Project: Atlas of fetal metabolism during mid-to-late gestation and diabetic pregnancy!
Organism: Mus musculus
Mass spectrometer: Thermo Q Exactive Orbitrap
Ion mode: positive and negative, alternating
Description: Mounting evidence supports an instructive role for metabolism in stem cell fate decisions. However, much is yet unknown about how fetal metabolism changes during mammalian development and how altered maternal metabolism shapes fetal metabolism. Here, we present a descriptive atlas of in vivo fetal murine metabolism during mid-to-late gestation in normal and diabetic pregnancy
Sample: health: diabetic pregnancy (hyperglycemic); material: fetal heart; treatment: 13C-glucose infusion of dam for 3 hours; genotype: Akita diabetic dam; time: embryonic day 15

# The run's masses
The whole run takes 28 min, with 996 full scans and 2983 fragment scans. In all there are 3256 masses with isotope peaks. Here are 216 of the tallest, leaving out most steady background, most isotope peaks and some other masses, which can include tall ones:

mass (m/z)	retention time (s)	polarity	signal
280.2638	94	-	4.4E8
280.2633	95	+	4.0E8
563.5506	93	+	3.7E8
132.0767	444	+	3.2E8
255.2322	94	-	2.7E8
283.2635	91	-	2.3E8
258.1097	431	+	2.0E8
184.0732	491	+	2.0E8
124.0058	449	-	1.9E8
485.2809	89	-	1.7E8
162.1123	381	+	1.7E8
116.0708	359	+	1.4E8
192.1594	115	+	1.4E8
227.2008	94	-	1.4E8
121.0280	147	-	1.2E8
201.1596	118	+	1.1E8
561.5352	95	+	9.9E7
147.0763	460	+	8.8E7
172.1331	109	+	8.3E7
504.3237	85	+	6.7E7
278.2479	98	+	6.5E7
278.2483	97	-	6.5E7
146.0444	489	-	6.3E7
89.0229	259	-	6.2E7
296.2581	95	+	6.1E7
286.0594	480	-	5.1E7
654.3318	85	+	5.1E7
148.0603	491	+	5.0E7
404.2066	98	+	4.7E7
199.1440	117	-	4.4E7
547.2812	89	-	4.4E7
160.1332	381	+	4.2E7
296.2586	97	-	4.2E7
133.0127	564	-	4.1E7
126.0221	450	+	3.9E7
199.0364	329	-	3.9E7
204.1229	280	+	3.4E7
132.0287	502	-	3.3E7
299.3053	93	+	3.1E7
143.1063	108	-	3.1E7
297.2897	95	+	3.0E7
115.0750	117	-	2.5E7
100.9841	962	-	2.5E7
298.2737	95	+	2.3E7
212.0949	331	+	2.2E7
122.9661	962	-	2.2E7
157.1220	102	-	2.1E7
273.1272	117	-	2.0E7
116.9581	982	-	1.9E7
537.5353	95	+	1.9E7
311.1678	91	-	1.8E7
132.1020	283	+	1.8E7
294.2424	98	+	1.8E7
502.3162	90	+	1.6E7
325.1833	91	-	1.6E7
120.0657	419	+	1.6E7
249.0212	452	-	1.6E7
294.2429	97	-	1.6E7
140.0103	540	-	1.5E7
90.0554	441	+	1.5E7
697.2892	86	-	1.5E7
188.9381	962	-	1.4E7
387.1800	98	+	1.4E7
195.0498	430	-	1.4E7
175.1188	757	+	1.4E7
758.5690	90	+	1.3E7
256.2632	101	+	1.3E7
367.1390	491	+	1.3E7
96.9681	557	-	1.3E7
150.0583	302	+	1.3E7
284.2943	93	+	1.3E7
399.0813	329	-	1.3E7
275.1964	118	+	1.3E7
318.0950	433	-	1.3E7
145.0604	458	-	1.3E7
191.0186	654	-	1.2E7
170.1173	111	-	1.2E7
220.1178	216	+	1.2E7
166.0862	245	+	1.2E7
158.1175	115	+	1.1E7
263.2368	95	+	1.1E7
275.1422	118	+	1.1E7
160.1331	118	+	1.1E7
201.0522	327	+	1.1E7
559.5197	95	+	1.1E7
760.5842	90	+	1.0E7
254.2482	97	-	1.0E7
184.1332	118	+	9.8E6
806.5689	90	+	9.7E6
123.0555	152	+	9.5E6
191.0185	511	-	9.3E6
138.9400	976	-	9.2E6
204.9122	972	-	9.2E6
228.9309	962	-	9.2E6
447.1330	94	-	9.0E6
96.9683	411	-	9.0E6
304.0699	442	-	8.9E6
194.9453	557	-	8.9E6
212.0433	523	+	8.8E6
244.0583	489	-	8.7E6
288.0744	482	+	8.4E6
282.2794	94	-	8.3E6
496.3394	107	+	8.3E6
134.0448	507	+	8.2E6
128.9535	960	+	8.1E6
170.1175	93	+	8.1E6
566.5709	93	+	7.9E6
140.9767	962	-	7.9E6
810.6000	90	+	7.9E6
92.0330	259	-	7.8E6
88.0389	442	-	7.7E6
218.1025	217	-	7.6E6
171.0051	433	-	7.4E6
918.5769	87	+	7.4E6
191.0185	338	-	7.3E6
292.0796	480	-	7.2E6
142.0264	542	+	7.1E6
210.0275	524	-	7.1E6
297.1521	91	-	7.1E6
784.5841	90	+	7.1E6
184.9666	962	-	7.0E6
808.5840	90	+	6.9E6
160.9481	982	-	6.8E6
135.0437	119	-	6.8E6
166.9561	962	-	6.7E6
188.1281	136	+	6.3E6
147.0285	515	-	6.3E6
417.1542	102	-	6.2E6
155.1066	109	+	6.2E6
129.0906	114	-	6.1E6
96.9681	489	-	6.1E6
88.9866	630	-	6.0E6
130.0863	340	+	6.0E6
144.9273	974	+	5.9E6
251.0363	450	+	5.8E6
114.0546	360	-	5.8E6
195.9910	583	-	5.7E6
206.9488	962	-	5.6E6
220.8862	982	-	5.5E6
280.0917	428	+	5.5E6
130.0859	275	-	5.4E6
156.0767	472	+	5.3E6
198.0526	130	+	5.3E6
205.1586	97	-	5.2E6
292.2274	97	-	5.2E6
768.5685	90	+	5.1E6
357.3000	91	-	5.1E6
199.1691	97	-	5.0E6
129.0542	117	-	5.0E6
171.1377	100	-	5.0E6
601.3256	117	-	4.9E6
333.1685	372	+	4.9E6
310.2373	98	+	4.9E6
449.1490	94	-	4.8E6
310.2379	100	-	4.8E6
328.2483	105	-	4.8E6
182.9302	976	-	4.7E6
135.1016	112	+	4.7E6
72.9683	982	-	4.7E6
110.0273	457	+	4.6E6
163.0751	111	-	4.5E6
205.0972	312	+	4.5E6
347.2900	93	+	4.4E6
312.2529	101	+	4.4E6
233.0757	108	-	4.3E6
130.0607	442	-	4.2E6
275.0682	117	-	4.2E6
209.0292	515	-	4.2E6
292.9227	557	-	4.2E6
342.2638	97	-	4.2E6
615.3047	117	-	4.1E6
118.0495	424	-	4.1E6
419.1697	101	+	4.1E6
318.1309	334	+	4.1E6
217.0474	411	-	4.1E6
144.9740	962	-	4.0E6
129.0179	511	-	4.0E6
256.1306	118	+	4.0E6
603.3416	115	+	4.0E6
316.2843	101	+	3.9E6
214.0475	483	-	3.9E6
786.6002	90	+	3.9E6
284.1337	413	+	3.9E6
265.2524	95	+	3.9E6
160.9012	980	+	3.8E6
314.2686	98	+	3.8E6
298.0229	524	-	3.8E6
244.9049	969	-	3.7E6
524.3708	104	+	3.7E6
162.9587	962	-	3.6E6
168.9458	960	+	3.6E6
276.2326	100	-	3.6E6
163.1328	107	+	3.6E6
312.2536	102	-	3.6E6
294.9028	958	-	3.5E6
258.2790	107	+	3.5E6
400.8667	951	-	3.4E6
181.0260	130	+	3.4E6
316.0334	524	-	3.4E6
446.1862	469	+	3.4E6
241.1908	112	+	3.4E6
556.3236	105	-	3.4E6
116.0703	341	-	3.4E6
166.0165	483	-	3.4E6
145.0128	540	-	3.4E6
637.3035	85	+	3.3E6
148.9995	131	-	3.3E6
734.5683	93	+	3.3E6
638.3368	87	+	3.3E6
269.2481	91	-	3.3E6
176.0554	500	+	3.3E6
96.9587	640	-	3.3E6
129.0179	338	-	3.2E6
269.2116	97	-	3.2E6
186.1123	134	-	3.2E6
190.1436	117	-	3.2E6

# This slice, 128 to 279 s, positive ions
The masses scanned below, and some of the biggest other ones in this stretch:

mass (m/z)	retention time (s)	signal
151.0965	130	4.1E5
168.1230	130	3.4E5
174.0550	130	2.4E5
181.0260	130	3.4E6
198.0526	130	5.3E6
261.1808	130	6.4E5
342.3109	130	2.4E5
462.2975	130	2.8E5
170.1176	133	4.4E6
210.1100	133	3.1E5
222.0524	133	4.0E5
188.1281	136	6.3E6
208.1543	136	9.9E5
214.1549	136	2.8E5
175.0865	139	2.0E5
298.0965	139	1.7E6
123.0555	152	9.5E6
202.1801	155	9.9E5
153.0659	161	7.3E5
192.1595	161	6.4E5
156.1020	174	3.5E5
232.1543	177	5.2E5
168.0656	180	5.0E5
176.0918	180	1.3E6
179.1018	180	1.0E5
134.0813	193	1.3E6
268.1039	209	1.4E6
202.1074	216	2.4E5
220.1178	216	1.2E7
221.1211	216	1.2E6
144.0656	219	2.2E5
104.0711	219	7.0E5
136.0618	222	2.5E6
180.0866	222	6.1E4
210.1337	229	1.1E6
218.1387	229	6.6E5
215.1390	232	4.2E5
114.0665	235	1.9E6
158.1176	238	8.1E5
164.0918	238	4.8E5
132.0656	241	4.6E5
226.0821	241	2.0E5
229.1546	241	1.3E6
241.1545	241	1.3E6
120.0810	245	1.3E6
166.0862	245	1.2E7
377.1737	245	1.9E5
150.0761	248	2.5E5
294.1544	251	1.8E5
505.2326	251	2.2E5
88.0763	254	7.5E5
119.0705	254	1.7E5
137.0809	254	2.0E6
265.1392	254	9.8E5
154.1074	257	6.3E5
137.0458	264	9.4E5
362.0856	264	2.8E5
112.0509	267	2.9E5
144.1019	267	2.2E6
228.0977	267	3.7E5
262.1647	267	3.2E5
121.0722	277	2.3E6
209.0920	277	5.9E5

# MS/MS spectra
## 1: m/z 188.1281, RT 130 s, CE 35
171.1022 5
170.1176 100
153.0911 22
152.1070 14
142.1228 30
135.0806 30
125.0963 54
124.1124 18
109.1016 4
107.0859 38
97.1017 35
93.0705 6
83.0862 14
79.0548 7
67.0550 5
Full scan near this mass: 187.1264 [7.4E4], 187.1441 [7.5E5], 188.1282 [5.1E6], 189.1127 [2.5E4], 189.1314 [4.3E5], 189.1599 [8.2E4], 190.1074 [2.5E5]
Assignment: Losses from the precursor: H2O to 170.1176, H2O + NH3 to 153.0911, CH2O2 to 142.1228, CH2O2 + H2O to 124.1124. Fragments: 170.1176 C9H16NO2+, 142.1228 C8H16NO+, 135.0806 C9H11O+, 125.0963 C8H13O+, 107.0859 C8H11+, 97.1017 C7H13+. Tentatively 9-amino-9-oxononanoic acid, NC(=O)CCCCCCCC(=O)O (C9H17NO3, [M+H]+). Estimated probability 0.53. Likely class: Fatty Acyls.
Chance of each structure for C9H17NO3 [M+H]+:
  0.53 9-amino-9-oxononanoic acid, NC(=O)CCCCCCCC(=O)O
  0.07 8-amino-7-oxononanoic acid, CC(N)C(=O)CCCCCC(=O)O
  0.05 8-amino-2-methyl-8-oxooctanoic acid, CC(CCCCCC(N)=O)C(=O)O
  0.35 not listed

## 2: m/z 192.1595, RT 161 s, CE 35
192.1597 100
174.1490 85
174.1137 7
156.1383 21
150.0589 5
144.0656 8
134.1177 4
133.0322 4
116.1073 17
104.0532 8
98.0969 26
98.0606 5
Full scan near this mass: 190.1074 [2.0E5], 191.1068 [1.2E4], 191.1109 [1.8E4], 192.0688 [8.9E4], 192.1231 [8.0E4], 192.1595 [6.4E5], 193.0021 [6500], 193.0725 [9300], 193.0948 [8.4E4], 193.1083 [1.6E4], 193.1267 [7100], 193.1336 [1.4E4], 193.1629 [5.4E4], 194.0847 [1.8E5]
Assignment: Losses from the precursor: H2O to 174.1490, 2 H2O to 156.1383. Assigned ions: 174.1490 C9H20NO2+, 156.1383 C9H18NO+, 98.0969 C6H12N+. Likely Triisopropanolamine, CC(O)CN(CC(C)O)CC(C)O (C9H21NO3, [M+H]+). Estimated probability 0.85. Likely class: Organonitrogen compounds.
Chance of each structure for C9H21NO3 [M+H]+:
  0.85 Triisopropanolamine, CC(O)CN(CC(C)O)CC(C)O
  0.15 not listed

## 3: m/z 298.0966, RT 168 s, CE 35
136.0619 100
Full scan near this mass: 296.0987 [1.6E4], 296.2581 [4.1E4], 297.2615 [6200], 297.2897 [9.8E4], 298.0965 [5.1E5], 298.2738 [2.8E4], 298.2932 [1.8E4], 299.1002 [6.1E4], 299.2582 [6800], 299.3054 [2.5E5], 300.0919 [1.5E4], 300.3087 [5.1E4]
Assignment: C11H15N5O3S, seen as [M+H]+. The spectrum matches 5'-methylthioadenosine, CSCC1OC(n2cnc3c(N)ncnc32)C(O)C1O (MSI level 2).

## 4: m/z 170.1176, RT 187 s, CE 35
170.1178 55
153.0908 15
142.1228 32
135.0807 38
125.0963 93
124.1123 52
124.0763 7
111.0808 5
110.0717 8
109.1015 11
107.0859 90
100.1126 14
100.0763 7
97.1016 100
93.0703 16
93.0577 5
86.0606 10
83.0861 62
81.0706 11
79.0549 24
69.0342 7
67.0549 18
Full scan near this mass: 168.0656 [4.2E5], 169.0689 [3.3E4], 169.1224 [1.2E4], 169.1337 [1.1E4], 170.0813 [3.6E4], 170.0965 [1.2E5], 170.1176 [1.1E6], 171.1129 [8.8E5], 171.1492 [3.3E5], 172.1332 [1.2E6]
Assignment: This mass peaks at the same time as that of scan 1, and together they fit one molecule, C9H17NO3, as [M+H]+ there and [M+H-H2O]+ here. The ion is then C9H16NO2+.
Chance of each structure for C9H17NO3 [M+H-H2O]+:
  0.10 9-amino-9-oxononanoic acid, NC(=O)CCCCCCCC(=O)O
  0.90 not listed

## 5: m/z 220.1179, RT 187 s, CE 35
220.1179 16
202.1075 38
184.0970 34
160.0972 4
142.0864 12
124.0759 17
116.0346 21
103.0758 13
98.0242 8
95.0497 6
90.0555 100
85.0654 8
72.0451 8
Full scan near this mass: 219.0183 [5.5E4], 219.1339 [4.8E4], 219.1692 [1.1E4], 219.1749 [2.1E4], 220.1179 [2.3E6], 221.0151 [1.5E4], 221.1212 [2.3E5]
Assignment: Fragments: 202.1075 C9H16NO4+, 184.0970 C9H14NO3+, 124.0759 C7H10NO+, 116.0346 C4H6NO3+, 103.0758 C5H11O2+, 90.0555 C3H8NO2+. [M+H]+, C9H17NO5, CC(C)(CO)C(O)C(=O)NCCC(=O)O, pantothenic acid [level 2]. (Organic oxygen compounds > Organooxygen compounds)

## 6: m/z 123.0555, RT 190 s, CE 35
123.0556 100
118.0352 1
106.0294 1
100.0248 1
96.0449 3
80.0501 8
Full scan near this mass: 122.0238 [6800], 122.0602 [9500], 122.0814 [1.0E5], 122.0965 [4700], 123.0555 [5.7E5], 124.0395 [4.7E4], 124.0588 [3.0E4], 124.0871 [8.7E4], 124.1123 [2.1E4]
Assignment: Peaks explained: 106.0294 C6H4NO+, 96.0449 C5H6NO+, 80.0501 C5H6N+. C6H6N2O, seen as [M+H]+; assigned to Nicotinamide, NC(=O)c1cccnc1. Estimated probability 0.90. Likely class: Pyridines and derivatives.
Chance of each structure for C6H6N2O [M+H]+:
  0.90 Nicotinamide, NC(=O)c1cccnc1
  0.04 Isonicotinamide, NC(=O)c1ccncc1
  0.06 not listed

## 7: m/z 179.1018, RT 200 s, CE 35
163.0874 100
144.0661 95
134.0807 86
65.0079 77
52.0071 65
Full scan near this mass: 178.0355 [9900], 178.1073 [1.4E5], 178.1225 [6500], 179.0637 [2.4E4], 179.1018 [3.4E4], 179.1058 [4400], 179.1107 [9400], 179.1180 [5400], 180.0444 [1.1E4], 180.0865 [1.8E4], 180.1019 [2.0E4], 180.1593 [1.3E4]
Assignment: Losses from the precursor: H2O + NH3 to 144.0661, CH3NO to 134.0807. Tentative composition C6H15N2O4+. This ion alone may not settle the call. Some main peaks are unassigned, so the spectrum may be mixed. The spectrum may be mixed.

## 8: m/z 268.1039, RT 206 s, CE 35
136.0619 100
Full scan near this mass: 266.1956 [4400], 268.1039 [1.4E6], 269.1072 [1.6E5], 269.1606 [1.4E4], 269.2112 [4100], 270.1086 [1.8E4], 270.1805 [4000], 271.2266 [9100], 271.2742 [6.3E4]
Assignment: Ion formula C10H14N5O4+; adduct and structure open. Estimated probability 0.92.
Chance of each structure for C10H13N5O4 [M+H]+:
  0.27 Adenosine, Nc1ncnc2c1ncn2C1OC(CO)C(O)C1O
  0.04 2-(hydroxymethyl)-5-(2-imino-1H-purin-9-yl)oxolane-3,4-diol, N=c1nc2c(c[nH]1)ncn2C1OC(CO)C(O)C1O
  0.69 not listed

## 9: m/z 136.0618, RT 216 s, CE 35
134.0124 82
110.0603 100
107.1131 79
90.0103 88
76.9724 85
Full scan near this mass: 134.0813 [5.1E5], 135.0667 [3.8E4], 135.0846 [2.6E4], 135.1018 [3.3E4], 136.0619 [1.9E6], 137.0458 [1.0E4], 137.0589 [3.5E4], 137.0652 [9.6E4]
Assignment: Tentative composition C5H6N5+. Some main peaks are unassigned, so the spectrum may be mixed.

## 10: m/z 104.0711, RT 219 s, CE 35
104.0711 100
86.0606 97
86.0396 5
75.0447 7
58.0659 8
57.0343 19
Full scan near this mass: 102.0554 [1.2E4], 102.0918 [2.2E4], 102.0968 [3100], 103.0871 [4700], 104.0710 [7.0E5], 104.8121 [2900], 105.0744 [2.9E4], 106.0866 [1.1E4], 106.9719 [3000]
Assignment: Losses from the precursor: H2O to 86.0606. Assigned product ions: 86.0606 C4H8NO+, 75.0447 C3H7O2+, 58.0659 C3H8N+, 57.0343 C3H5O+. [M+H]+ of C4H9NO2; a weak lead is 3-aminoisobutanoic acid, CC(CN)C(=O)O or something close to it. Estimated probability 0.69.
Chance of each structure for C4H9NO2 [M+H]+:
  0.40 3-aminoisobutanoic acid, CC(CN)C(=O)O
  0.60 not listed

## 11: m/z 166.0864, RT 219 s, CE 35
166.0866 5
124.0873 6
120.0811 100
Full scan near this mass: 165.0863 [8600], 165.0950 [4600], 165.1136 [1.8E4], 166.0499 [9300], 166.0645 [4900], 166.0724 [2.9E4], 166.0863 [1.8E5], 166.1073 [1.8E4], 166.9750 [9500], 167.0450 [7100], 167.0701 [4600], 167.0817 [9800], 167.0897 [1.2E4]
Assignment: C9H11NO2, seen as [M+H]+; assigned to Phenylalanine, NC(Cc1ccccc1)C(=O)O. Estimated probability 0.93. Likely class: Carboxylic acids and derivatives.
Chance of each structure for C9H11NO2 [M+H]+:
  0.93 Phenylalanine, NC(Cc1ccccc1)C(=O)O
  0.07 not listed

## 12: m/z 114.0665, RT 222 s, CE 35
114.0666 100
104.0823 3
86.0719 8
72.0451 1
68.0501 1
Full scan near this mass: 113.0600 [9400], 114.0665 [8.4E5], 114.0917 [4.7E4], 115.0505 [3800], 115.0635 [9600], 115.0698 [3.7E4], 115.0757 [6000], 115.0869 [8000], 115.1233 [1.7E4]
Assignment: Fragment formulas: 86.0719 C3H8N3+, 72.0451 C3H6NO+. Ion formula C4H8N3O+; adduct and structure open. Estimated probability 1.00.
Chance of each structure:
  0.14 Creatinine, Cn1cc(O)nc1N as [M+H]+
  0.12 Creatine, CN(CC(=O)O)C(=N)N as [M+H-H2O]+
  0.74 not listed

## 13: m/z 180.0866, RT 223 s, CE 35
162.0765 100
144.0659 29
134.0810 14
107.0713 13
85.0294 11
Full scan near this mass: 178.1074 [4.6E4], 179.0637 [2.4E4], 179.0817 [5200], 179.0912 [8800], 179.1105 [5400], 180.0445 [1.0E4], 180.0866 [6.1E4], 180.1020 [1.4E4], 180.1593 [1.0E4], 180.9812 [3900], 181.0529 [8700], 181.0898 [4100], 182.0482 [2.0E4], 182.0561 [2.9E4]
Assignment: Fragments: 162.0765 C6H12NO4+, 144.0659 C6H10NO3+. Ion C6H14NO5+, likely [M+H]+ of C6H13NO5; structure open. Estimated probability 0.77.
Chance of each structure for C6H13NO5 [M+H]+:
  0.27 2-amino-3,4,5,6-tetrahydroxyhexanal, NC(C=O)C(O)C(O)C(O)CO
  0.08 Glucosamine, NC1C(O)OC(CO)C(O)C1O
  0.04 Kanosamine, NC(C(O)C=O)C(O)C(O)CO
  0.61 not listed

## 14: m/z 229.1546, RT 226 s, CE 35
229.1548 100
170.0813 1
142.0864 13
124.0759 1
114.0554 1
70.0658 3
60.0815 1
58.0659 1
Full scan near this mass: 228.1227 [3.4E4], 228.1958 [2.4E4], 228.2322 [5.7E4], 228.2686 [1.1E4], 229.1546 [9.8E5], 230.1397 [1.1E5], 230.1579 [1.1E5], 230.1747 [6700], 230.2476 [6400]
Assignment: Losses from the precursor: C3H9N to 170.0813. Assigned product ions: 142.0864 C7H12NO2+, 70.0658 C4H8N+. Likely Tmap, CC(C(=O)N1CCCC1C(=O)[O-])[N+](C)(C)C (C11H21N2O3, [M]+). Estimated probability 0.71. Likely class: Carboxylic acids and derivatives.
Chance of each structure for C11H20N2O3 [M]+:
  0.71 Tmap, CC(C(=O)N1CCCC1C(=O)[O-])[N+](C)(C)C
  0.29 not listed

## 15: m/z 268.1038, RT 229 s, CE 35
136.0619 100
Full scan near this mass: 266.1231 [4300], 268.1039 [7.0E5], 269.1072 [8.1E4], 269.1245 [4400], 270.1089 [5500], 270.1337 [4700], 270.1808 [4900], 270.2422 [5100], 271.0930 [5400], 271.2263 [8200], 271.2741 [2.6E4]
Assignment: Ion formula C10H14N5O4+; adduct and structure open. Estimated probability 1.00.
Chance of each structure for C10H13N5O4 [M+H]+:
  0.27 Adenosine, Nc1ncnc2c1ncn2C1OC(CO)C(O)C1O
  0.04 2-(hydroxymethyl)-5-(2-imino-1H-purin-9-yl)oxolane-3,4-diol, N=c1nc2c(c[nH]1)ncn2C1OC(CO)C(O)C1O
  0.03 2-(6-aminopurin-9-yl)-5-methoxyoxolane-3,4-diol, COC1OC(n2cnc3c(N)ncnc32)C(O)C1O
  0.66 not listed

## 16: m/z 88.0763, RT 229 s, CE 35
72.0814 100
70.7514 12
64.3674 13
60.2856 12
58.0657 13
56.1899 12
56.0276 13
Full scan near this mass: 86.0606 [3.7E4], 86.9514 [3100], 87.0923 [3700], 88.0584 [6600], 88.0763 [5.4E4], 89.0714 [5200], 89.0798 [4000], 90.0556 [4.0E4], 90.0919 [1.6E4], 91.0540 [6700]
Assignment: Losses from the precursor: CH2O to 58.0657. Ion formula C4H10NO+; adduct and structure open. A better scan would help confirm this.

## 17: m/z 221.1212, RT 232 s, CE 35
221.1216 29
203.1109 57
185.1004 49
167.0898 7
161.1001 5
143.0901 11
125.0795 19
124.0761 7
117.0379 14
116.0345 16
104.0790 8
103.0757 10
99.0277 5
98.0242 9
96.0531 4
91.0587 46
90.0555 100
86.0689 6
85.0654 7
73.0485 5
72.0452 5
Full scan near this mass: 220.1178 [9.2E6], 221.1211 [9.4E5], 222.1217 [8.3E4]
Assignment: Losses from the precursor: H2O to 203.1109, 2 H2O to 185.1004. Ion formula C9H18NO5+; adduct and structure open. The selected precursor is its M+1 isotope peak.

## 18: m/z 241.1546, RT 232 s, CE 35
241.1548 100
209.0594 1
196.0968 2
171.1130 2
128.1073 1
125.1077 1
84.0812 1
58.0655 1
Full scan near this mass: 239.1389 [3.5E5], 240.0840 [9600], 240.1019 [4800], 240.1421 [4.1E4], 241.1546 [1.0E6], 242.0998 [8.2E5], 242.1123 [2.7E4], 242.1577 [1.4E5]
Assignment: Assigned product ions: 196.0968 C10H14NO3+, 171.1130 C8H15N2O2+, 128.1073 C7H14NO+, 125.1077 C7H13N2+. Tentative composition C12H21N2O3+. Estimated probability 0.78.

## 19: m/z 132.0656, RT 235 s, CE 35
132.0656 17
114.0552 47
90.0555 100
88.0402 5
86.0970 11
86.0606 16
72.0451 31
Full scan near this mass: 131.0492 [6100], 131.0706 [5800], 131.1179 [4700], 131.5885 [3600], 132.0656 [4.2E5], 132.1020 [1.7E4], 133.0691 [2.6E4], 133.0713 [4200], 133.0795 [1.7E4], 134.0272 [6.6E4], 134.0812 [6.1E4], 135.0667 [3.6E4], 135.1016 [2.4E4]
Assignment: Ion C5H10NO3+, likely [M+H]+ of C5H9NO3; structure open. Estimated probability 1.00. Likely class: Carboxylic acids and derivatives.
Chance of each structure for C5H9NO3 [M+H]+:
  0.43 N-Acetyl-beta-alanine, CC(=O)NCCC(=O)O
  0.14 N-acetylalanine, CC(=O)NC(C)C(=O)O
  0.43 not listed

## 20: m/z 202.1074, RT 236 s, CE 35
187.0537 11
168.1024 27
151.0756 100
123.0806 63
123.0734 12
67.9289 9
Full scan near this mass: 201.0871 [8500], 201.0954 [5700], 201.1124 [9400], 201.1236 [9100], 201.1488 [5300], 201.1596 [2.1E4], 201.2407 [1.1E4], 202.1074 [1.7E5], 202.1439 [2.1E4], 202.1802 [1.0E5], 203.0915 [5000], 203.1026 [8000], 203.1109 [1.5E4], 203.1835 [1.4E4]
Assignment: This mass peaks at the same time as that of scan 5, which has this ion among its fragments, so it may be a piece formed before the scan. Without that clue: Tentative composition C9H16NO4+.

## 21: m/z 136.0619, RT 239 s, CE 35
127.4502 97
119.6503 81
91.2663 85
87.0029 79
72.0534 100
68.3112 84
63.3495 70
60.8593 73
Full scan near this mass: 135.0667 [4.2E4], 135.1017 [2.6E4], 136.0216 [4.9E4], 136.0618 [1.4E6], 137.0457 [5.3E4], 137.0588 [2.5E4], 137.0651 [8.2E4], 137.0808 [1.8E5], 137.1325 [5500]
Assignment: Tentative composition C5H6N5+. A better scan would help confirm this. Some main peaks are unassigned, so the spectrum may be mixed.

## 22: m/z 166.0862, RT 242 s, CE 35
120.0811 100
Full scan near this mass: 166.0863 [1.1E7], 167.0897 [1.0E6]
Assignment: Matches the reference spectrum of Phenylalanine. Formula C9H11NO2, ion [M+H]+, structure NC(Cc1ccccc1)C(=O)O.

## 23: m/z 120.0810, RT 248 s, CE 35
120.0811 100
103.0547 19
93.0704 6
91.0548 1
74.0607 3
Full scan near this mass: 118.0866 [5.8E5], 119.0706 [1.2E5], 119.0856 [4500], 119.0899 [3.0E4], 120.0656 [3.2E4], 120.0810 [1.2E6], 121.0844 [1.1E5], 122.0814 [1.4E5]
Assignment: Comes out with scan 22, which has this ion among its fragments, so it may be a piece formed before the scan. Going by this scan only: Assigned ions: 103.0547 C8H7+, 93.0704 C7H9+. Ion formula C8H10N+; adduct and structure open. Estimated probability 1.00.

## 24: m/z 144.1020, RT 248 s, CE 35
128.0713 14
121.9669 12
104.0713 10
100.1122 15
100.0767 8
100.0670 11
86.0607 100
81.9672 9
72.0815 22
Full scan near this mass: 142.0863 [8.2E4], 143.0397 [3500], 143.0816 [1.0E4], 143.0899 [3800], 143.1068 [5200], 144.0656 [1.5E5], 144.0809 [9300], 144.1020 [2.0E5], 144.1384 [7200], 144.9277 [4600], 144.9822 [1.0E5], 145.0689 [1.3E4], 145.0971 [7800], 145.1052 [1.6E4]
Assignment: Assigned ions: 128.0713 C6H10NO2+, 104.0713 C4H10NO2+, 100.1122 C6H14N+, 100.0767 C5H10NO+, 86.0607 C4H8NO+, 72.0815 C4H10N+. Ion formula C7H14NO2+; adduct and structure open. Estimated probability 0.90.

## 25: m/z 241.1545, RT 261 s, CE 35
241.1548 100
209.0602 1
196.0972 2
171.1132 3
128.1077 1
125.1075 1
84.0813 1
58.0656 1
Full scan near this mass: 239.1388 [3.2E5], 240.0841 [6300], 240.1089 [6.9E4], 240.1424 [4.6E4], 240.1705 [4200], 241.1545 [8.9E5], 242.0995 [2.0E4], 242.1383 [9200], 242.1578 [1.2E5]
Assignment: Assigned product ions: 196.0972 C10H14NO3+, 171.1132 C8H15N2O2+, 128.1077 C7H14NO+, 58.0656 C3H8N+. Tentative composition C12H21N2O3+. Estimated probability 0.78.

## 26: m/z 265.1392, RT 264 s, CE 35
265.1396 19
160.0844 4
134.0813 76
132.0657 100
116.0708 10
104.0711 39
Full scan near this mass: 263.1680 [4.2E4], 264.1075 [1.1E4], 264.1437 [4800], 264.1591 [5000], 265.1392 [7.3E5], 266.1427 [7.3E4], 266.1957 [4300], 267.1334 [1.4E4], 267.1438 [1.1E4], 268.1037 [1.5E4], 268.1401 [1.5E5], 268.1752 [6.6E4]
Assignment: Assigned ions: 134.0813 C5H12NO3+, 132.0657 C5H10NO3+. Tentative composition C10H21N2O6+. Estimated probability 0.84.
Chance of each structure for C10H20N2O6 [M+H]+:
  0.14 OCC1(CO)COC(CNC(CO)(CO)CO)=N1 (in silico)
  0.86 not listed

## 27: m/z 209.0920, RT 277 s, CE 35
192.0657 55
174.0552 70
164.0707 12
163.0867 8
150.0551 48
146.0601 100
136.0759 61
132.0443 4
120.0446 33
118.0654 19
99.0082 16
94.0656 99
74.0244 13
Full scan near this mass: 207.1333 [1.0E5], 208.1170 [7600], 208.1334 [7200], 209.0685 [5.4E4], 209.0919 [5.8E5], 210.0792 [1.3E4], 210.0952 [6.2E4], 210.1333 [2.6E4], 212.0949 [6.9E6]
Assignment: Kynurenine, C10H12N2O3, [M+H]+, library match (level 2). SMILES Nc1ccccc1C(=O)CC(N)C(=O)O

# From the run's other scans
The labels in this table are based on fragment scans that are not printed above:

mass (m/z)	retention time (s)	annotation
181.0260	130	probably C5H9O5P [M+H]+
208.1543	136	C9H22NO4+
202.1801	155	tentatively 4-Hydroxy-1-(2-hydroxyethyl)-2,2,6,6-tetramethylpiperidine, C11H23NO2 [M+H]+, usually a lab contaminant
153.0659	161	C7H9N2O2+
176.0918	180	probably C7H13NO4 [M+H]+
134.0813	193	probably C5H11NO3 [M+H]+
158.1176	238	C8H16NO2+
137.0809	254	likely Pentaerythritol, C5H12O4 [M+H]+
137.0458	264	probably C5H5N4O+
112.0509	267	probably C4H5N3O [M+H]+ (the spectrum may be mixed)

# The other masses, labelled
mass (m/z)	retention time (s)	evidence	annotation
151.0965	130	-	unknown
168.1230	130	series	probably a PEG-type polymer or detergent, in a series with steps of C2H4O
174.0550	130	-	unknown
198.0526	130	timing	probably [M+NH4]+ of the molecule that gives 181.0260 (C5H9O5P)
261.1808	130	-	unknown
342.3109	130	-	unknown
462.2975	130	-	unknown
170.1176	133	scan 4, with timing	probably [M+H-H2O]+ of the molecule that gives 188.1281 (tentatively 9-amino-9-oxononanoic acid)
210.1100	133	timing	probably [M+Na]+ of the molecule that gives 188.1281 (tentatively 9-amino-9-oxononanoic acid)
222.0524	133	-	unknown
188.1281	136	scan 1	tentatively 9-amino-9-oxononanoic acid, C9H17NO3 [M+H]+
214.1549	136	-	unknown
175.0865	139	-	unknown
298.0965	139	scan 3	putatively 5'-methylthioadenosine, C11H15N5O3S [M+H]+
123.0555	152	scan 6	Nicotinamide, C6H6N2O [M+H]+
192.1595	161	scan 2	likely Triisopropanolamine, C9H21NO3 [M+H]+, usually a lab contaminant
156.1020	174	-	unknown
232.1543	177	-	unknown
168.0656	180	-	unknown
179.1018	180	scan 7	tentatively C6H15N2O4+ (the spectrum may be mixed)
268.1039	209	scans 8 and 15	C10H14N5O4+
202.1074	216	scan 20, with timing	C9H16NO4+, probably an in-source fragment of the molecule that gives 220.1178 (putatively pantothenic acid)
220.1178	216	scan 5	putatively pantothenic acid, C9H17NO5 [M+H]+
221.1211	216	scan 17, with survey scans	probably an isotope peak of 220.1178
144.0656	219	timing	probably [M+H-2H2O]+ of the molecule that gives 180.0866 (C6H13NO5)
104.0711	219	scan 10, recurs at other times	tentatively 3-aminoisobutanoic acid or an isomer, C4H9NO2 [M+H]+ (perhaps background, or a peak's tail)
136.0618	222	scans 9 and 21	tentatively C5H6N5+ (the spectrum may be mixed)
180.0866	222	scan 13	probably C6H13NO5 [M+H]+
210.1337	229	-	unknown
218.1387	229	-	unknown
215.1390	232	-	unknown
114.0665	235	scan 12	C4H8N3O+
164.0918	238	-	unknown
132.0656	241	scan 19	probably C5H9NO3 [M+H]+
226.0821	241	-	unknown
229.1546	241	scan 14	likely Tmap, C11H21N2O3 [M]+
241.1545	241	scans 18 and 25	tentatively C12H21N2O3+
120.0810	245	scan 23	C8H10N+
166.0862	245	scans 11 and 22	Phenylalanine, C9H11NO2 [M+H]+
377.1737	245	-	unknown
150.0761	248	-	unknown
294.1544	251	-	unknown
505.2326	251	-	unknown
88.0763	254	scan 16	probably C4H10NO+
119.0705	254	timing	probably [M+H-H2O]+ of the molecule that gives 137.0809 (likely Pentaerythritol)
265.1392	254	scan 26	tentatively C10H21N2O6+
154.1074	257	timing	probably [M+NH4]+ of the molecule that gives 137.0809 (likely Pentaerythritol)
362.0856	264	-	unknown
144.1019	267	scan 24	C7H14NO2+
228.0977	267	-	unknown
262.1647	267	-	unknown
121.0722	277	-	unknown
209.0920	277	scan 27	putatively Kynurenine, C10H12N2O3 [M+H]+

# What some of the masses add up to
- At 130 s, 2 masses probably come from one molecule, C5H9O5P: 181.0260 [M+H]+ and 198.0526 [M+NH4]+.
- At 136 s, 3 masses probably come from one molecule, tentatively 9-amino-9-oxononanoic acid (C9H17NO3): 188.1281 [M+H]+, 210.1100 [M+Na]+ and 170.1176 [M+H-H2O]+.
- At 216 s, 2 masses probably come from one molecule, putatively pantothenic acid (C9H17NO5): 220.1178 [M+H]+ and 202.1074 fragment.
- At 222 s, 2 masses probably come from one molecule, C6H13NO5: 180.0866 [M+H]+ and 144.0656 [M+H-2H2O]+.
- At 254 s, 3 masses probably come from one molecule, likely Pentaerythritol (C5H12O4): 137.0809 [M+H]+, 154.1074 [M+NH4]+ and 119.0705 [M+H-H2O]+.